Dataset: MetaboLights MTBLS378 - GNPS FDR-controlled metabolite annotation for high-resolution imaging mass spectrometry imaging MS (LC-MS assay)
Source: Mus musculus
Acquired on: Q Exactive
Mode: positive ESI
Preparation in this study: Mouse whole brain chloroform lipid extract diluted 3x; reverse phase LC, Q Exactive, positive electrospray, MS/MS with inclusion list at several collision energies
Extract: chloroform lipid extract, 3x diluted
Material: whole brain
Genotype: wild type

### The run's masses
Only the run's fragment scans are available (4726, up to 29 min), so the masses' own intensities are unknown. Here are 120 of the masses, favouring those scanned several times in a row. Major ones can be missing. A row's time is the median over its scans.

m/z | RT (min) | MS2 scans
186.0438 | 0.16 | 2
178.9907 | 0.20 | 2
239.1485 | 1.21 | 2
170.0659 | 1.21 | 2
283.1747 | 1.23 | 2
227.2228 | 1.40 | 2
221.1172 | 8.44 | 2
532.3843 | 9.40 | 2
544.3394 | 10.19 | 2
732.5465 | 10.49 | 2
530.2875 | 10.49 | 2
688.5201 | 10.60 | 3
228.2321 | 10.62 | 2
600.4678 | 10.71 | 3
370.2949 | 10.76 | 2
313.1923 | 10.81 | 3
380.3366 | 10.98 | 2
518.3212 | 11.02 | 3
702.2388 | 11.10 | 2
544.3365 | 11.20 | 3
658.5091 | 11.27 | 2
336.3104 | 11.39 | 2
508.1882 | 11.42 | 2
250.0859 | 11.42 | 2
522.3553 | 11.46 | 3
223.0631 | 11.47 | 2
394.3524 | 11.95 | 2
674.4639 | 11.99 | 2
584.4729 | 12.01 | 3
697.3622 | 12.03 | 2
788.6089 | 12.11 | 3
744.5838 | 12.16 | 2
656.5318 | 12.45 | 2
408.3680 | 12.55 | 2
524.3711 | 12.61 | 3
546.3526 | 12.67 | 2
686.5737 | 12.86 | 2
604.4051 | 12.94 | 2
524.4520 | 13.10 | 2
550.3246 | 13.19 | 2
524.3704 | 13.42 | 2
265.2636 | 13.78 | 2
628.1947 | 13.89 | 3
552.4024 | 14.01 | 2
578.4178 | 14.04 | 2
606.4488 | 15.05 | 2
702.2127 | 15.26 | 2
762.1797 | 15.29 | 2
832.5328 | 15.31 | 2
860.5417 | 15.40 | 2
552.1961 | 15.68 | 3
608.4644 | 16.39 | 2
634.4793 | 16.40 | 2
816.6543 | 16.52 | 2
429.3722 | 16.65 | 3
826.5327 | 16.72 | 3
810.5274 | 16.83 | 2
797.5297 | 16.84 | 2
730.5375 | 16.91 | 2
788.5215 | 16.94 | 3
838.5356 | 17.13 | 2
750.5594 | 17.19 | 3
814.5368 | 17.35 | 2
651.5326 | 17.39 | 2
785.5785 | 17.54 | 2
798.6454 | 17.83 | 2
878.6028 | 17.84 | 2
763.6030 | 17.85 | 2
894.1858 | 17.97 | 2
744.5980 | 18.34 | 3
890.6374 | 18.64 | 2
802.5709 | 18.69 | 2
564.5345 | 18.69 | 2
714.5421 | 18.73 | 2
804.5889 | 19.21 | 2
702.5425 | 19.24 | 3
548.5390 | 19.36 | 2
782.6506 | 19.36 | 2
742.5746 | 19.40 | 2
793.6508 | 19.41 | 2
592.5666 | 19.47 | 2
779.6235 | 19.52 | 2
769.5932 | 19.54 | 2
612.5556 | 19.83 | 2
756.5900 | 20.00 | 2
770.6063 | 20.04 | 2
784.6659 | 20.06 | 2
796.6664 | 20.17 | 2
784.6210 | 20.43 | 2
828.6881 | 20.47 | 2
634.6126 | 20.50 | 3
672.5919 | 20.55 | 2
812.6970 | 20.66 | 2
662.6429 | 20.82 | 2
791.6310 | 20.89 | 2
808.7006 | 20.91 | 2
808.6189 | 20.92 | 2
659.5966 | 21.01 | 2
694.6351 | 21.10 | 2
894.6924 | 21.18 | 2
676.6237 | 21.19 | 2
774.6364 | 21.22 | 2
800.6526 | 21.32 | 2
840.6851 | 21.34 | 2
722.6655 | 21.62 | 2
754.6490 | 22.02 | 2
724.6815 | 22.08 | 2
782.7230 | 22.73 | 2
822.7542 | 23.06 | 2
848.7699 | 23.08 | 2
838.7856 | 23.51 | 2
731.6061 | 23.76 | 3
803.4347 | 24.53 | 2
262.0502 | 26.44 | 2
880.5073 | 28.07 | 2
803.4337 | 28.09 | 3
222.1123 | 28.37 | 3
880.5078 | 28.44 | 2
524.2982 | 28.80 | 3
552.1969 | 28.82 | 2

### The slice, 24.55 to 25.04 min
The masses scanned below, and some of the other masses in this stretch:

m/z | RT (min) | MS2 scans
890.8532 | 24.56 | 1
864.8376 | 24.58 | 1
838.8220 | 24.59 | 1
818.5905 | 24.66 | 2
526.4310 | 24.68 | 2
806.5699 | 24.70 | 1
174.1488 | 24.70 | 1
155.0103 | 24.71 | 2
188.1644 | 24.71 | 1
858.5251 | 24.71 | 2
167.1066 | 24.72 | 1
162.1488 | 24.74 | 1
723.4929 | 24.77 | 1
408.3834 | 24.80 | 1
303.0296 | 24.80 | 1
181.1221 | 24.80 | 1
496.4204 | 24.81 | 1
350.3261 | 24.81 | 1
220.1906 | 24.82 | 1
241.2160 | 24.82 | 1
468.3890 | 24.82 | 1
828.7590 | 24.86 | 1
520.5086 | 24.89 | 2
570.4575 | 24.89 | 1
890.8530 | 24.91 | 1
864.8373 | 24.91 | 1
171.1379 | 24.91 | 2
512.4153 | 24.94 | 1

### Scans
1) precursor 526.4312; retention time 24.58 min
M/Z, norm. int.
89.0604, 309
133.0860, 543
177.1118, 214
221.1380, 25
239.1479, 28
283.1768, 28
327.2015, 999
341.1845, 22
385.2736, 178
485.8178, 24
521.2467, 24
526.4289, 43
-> Likely formula C27H56O8 ([M+NH4]+, ion C27H60NO8+). Confidence 0.96.
Assigned peaks: 526.4289 C27H60NO8+ precursor; 327.2015 C14H31O8+
Structure candidates for C27H56O8 [M+NH4]+, most likely first: CCCCCCCCCCCCCOCCOCCOCCOCCOCCOCCOCCO, p=0.19; CCCCCCCCCCCC(C)OCCOCCOCCOCCOCCOCCOCCO (in silico), p=0.10; none of these, p=0.71

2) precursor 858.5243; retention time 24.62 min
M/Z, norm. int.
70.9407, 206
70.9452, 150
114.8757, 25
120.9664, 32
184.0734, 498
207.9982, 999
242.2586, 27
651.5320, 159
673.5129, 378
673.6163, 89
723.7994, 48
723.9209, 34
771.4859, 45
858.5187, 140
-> Likely formula C46H78NO10P ([M+Na]+, ion C46H78NNaO10P+). Confidence 0.93.
Assigned peaks: 858.5187 C46H78NNaO10P+ precursor; 207.9982 C3H8NNaO6P+

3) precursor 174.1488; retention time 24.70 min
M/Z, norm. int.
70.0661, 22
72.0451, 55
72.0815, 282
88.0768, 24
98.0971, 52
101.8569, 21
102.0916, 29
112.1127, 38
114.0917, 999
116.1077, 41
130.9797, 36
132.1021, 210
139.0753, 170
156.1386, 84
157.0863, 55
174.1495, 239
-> Likely formula C9H19NO2 ([M+H]+, ion C9H20NO2+). Confidence 0.97.
Assigned peaks: 174.1495 C9H20NO2+ precursor; 156.1386 C9H18NO+; 132.1021 C6H14NO2+; 116.1077 C6H14NO+; 114.0917 C6H12NO+; 98.0971 C6H12N+; 72.0815 C4H10N+; 72.0451 C3H6NO+
Structure candidates for C9H19NO2 [M+H]+, most likely first: CC(=O)CC(C)NC(C)(C)CO (in silico), p=0.14; none of these, p=0.86

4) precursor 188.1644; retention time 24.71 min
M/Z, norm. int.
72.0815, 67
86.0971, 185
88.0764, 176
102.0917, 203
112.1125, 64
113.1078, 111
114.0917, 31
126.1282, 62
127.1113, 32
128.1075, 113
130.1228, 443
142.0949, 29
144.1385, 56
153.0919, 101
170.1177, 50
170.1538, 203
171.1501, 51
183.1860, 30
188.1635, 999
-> Composition C10H22NO2+; not identified further. Confidence 1.00.
Assigned peaks: 188.1635 C10H22NO2+ precursor; 170.1538 C10H20NO+; 144.1385 C8H18NO+; 130.1228 C7H16NO+; 128.1075 C7H14NO+; 127.1113 C8H15O+; 126.1282 C8H16N+; 114.0917 C6H12NO+; 112.1125 C7H14N+; 102.0917 C5H12NO+; 88.0764 C4H10NO+; 86.0971 C5H12N+; 72.0815 C4H10N+

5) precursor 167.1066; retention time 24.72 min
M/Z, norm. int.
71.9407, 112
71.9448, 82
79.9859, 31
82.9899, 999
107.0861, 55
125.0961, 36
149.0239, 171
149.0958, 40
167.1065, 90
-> Best ion formula, uncertain: C10H15O2+. This spectrum alone may not be enough to confirm it. Much of the strong signal is not assigned to this ion.

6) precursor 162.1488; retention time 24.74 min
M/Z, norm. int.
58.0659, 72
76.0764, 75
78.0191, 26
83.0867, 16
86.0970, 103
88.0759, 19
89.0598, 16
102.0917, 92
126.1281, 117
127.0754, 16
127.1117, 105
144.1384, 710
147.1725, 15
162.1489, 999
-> Composition C8H20NO2+; not identified further. Confidence 0.99.
Assigned peaks: 162.1489 C8H20NO2+ precursor; 144.1384 C8H18NO+; 127.1117 C8H15O+; 126.1281 C8H16N+; 102.0917 C5H12NO+; 86.0970 C5H12N+; 76.0764 C3H10NO+; 58.0659 C3H8N+

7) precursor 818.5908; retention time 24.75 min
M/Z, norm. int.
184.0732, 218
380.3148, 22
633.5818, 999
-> Level 3: PS 38:1 | C44H84NO10P | [M+H]+.
Assigned peaks: 633.5818 C41H77O4+

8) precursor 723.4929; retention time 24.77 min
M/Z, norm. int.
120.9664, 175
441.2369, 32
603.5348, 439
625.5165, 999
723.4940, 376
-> Likely formula C39H73O8P ([M+Na]+, ion C39H73NaO8P+). Confidence 0.97.
Assigned peaks: 723.4940 C39H73NaO8P+ precursor; 625.5165 C39H70NaO4+; 603.5348 C37H72NaO4+

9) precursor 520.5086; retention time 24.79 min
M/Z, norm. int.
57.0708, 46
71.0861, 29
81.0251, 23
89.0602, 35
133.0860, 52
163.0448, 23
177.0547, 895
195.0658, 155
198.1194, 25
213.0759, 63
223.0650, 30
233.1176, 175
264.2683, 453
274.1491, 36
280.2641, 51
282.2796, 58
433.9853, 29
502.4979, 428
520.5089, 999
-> Fragments are those of a ceramide. Mass fits Cer 18:1;O2/16:0, C34H67NO3, as [M+H-H2O]+. Double-bond positions are not determined.
Assigned peaks: 520.5089 C34H66NO2+ precursor; 502.4979 C34H64NO+; 282.2796 C18H36NO+; 280.2641 C18H34NO+; 264.2683 C18H34N+; 57.0708 C4H9+

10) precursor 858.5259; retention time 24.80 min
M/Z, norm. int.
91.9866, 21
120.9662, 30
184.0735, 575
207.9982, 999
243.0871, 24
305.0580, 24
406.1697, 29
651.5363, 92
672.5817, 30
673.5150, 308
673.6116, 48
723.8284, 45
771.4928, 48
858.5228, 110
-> Likely formula C46H78NO10P ([M+Na]+, ion C46H78NNaO10P+). Confidence 0.94. Likely class: Glycerophospholipids.
Assigned peaks: 858.5228 C46H78NNaO10P+ precursor; 651.5363 C43H71O4+; 207.9982 C3H8NNaO6P+

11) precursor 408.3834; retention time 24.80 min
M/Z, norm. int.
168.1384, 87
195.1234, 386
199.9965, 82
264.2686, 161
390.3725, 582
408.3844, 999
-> Composition C26H50NO2+; not identified further. Confidence 0.99.
Assigned peaks: 408.3844 C26H50NO2+ precursor; 390.3725 C26H48NO+; 264.2686 C18H34N+; 168.1384 C10H18NO+

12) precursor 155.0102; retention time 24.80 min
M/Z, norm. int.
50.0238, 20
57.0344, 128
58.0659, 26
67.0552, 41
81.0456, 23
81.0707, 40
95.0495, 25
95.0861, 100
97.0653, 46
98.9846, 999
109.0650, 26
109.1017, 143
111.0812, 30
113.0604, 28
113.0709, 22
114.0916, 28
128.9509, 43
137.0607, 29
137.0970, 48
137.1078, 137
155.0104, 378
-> Best ion formula, uncertain: C3H8O5P+. This spectrum alone may not be enough to confirm it. Confidence 0.83.
Assigned peaks: 155.0104 C3H8O5P+ precursor; 98.9846 H4O4P+; 57.0344 C3H5O+
Structure candidates for C3H9O6P [M+H-H2O]+, most likely first: Glycerol 3-phosphate, O=P(O)(O)OCC(O)CO, p=0.28; none of these, p=0.72

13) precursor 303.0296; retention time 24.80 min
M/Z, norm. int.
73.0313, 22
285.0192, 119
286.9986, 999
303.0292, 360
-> Mass differences fit H2O to 285.0192. Ranked ion formulas (unconfirmed): C13H12NaO5S+, score 0.58. If right, neutral C13H12O5S, [M+Na]+. Under C13H12NaO5S+: fragments: 286.9986 C12H8NaO5S+, 285.0192 C13H10NaO4S+.

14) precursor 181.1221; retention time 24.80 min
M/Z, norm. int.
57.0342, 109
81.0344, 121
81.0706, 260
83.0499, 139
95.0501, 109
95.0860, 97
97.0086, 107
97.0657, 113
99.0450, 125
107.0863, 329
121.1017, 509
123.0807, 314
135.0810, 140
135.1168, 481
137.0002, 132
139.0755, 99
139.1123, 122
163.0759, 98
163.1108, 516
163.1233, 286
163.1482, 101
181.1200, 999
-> Mass differences fit H2O to 163.1108, CH2O2 to 135.1168, C2H6O to 135.0810, C2H4O2 to 121.1017. Ranked ion formulas (unconfirmed): C11H17O2+, score 0.88. Under C11H17O2+: assigned ions: 163.1108 C11H15O+, 139.1123 C9H15O+, 139.0755 C8H11O2+, 135.1168 C10H15+, 135.0810 C9H11O+, 123.0807 C8H11O+, 121.1017 C9H13+, 107.0863 C8H11+, 99.0450 C5H7O2+, 97.0657 C6H9O+, 95.0860 C7H11+, 95.0501 C6H7O+, 83.0499 C5H7O+, 81.0706 C6H9+, 81.0344 C5H5O+, 57.0342 C3H5O+.

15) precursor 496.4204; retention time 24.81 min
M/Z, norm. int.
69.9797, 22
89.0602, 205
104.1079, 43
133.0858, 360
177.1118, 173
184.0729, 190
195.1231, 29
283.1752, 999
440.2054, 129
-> Likely formula C26H54O7 ([M+NH4]+, ion C26H58NO7+). Confidence 0.92.
Assigned peaks: 283.1752 C12H27O7+
Structure candidates for C26H54O7 [M+NH4]+, most likely first: 3,6,9,12,15,18-Hexaoxadotriacontan-1-ol, CCCCCCCCCCCCCCOCCOCCOCCOCCOCCOCCO, p=0.25; CCCCCCCCCCCCC(C)OCCOCCOCCOCCOCCOCCO (in silico), p=0.07; none of these, p=0.68

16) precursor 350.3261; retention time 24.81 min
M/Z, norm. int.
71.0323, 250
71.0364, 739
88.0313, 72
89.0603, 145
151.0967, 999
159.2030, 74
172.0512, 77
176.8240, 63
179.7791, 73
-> Best ion formula, uncertain: C19H44NO4+. Confidence 0.61.
Assigned peaks: 151.0967 C6H15O4+

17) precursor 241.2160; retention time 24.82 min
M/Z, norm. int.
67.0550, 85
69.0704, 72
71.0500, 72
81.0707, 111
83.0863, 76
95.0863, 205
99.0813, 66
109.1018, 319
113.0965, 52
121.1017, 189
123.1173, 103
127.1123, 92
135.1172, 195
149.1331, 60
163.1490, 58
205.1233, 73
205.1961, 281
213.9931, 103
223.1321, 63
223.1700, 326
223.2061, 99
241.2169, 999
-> Likely formula C15H28O2 ([M+H]+, ion C15H29O2+). Confidence 0.98.
Assigned peaks: 241.2169 C15H29O2+ precursor; 223.2061 C15H27O+; 205.1961 C15H25+; 163.1490 C12H19+; 127.1123 C8H15O+; 123.1173 C9H15+; 121.1017 C9H13+; 113.0965 C7H13O+; 109.1018 C8H13+; 99.0813 C6H11O+; 95.0863 C7H11+; 83.0863 C6H11+; 81.0707 C6H9+; 71.0500 C4H7O+; 69.0704 C5H9+; 67.0550 C5H7+
Structure candidates for C15H28O2 [M+H]+, most likely first: CC(C)(O)C1CCC2(C)CCCC(C)(O)C2C1, p=0.04; 4-[2-(4-hydroxycyclohexyl)propan-2-yl]cyclohexan-1-ol, CC(C)(C1CCC(O)CC1)C1CCC(O)CC1, p=0.04; none of these, p=0.92

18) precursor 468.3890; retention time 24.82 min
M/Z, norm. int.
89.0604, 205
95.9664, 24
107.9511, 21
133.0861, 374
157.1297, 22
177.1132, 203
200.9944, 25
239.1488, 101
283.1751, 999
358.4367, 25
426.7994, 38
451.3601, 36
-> Likely formula C24H50O7 ([M+NH4]+, ion C24H54NO7+). Confidence 0.92. Likely class: Organooxygen compounds.
Assigned peaks: 283.1751 C12H27O7+; 239.1488 C10H23O6+

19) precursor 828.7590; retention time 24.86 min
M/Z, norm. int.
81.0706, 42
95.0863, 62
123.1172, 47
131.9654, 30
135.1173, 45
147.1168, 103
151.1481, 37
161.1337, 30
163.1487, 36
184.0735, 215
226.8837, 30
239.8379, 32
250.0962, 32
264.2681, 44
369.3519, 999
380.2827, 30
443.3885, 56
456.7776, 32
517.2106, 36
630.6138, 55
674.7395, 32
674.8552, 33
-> Tentatively the lipid CE 30:5 (C57H94O2, [M+NH4]+). Confidence 0.66.
Assigned peaks: 443.3885 C30H51O2+; 369.3519 C27H45+; 264.2681 C18H34N+; 147.1168 C11H15+; 135.1173 C10H15+; 123.1172 C9H15+; 95.0863 C7H11+; 81.0706 C6H9+

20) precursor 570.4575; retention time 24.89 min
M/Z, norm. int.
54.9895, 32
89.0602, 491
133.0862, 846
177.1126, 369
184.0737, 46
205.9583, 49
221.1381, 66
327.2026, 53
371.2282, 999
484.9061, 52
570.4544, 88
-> Likely formula C29H60O9 ([M+NH4]+, ion C29H64NO9+). Confidence 0.93.
Assigned peaks: 570.4544 C29H64NO9+ precursor; 371.2282 C16H35O9+; 327.2026 C14H31O8+; 221.1381 C10H21O5+; 177.1126 C8H17O4+; 133.0862 C6H13O3+; 89.0602 C4H9O2+
Structure candidates for C29H60O9 [M+NH4]+, most likely first: CCCCCCCCCCCC(C)OCCOCCOCCOCCOCCOCCOCCOCCO, p=0.23; CCCCCCCCCCCCCOCCOCCOCCOCCOCCOCCOCCOCCO, p=0.06; CCCCCCC(CCCCCC)OCCOCCOCCOCCOCCOCCOCCOCCO (in silico), p=0.03; none of these, p=0.68

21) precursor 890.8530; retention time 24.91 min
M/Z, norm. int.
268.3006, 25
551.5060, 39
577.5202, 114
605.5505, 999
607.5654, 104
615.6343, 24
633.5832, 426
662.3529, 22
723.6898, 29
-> Best ion formula, uncertain: C57H112NO5+.
Assigned peaks: 633.5832 C41H77O4+; 607.5654 C39H75O4+; 605.5505 C39H73O4+; 577.5202 C37H69O4+

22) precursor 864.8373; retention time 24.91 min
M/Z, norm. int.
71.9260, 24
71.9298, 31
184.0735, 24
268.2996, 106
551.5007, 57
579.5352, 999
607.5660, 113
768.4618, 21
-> Best ion formula, uncertain: C55H110NO5+.
Assigned peaks: 607.5660 C39H75O4+; 579.5352 C37H71O4+; 268.2996 C18H38N+

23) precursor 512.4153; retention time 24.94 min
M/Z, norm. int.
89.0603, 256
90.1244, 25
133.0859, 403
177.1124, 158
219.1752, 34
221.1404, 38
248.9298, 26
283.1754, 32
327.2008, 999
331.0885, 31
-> Likely formula C26H54O8 ([M+NH4]+, ion C26H58NO8+). Confidence 0.95. Likely class: Organooxygen compounds.
Assigned peaks: 327.2008 C14H31O8+; 177.1124 C8H17O4+; 133.0859 C6H13O3+; 89.0603 C4H9O2+
Structure candidates for C26H54O8 [M+NH4]+, most likely first: Dodecylheptaglycol, CCCCCCCCCCCCOCCOCCOCCOCCOCCOCCOCCO, p=0.18; CCCCCCCCCCC(C)OCCOCCOCCOCCOCCOCCOCCO (in silico), p=0.07; CCCCCCCC(CCCC)OCCOCCOCCOCCOCCOCCOCCO, p=0.06; none of these, p=0.69

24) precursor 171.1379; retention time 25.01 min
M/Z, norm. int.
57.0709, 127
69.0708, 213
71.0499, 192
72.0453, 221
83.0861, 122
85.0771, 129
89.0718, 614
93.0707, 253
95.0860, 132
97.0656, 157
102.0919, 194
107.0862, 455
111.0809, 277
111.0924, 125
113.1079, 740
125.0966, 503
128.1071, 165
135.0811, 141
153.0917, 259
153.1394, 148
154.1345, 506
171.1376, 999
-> Likely formula C10H18O2 ([M+H]+, ion C10H19O2+).

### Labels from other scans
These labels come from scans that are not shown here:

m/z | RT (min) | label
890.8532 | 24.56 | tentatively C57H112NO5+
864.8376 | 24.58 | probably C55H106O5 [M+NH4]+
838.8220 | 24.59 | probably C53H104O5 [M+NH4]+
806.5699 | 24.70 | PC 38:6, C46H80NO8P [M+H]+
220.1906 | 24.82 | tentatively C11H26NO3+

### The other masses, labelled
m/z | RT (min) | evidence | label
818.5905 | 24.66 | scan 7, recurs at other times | PS 38:1, C44H84NO10P [M+H]+ (perhaps background, or a peak's tail)
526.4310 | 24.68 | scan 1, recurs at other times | probably C27H56O8 [M+NH4]+ (perhaps background, or a peak's tail)
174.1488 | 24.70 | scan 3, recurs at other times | probably C9H19NO2 [M+H]+ (perhaps background, or a peak's tail)
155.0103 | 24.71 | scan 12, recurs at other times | tentatively C3H8O5P+ (perhaps background, or a peak's tail)
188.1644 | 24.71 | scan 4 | C10H22NO2+
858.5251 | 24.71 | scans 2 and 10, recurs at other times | probably C46H78NO10P [M+Na]+ (perhaps background, or a peak's tail)
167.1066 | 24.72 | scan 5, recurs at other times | tentatively C10H15O2+ (the spectrum may be mixed) (perhaps background, or a peak's tail)
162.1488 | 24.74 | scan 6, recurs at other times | C8H20NO2+ (perhaps background, or a peak's tail)
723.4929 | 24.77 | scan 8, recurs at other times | probably C39H73O8P [M+Na]+ (perhaps background, or a peak's tail)
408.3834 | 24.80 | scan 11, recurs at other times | C26H50NO2+ (perhaps background, or a peak's tail)
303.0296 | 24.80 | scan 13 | unknown
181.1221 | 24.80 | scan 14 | unknown
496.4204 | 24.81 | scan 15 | probably C26H54O7 [M+NH4]+
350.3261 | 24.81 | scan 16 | tentatively C19H44NO4+
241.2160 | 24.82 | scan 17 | probably C15H28O2 [M+H]+
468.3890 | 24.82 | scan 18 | probably C24H50O7 [M+NH4]+
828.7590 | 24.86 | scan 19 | tentatively CE 30:5, C57H94O2 [M+NH4]+
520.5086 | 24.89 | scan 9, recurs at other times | Cer 18:1;O2/16:0, C34H67NO3 [M+H-H2O]+ (perhaps background, or a peak's tail)
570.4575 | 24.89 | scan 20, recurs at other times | probably C29H60O9 [M+NH4]+ (perhaps background, or a peak's tail)
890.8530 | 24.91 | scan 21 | tentatively C57H112NO5+
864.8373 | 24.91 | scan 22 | tentatively C55H110NO5+
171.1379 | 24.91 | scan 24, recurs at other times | probably C10H18O2 [M+H]+ (perhaps background, or a peak's tail)
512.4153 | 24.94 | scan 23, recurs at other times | probably C26H54O8 [M+NH4]+ (perhaps background, or a peak's tail)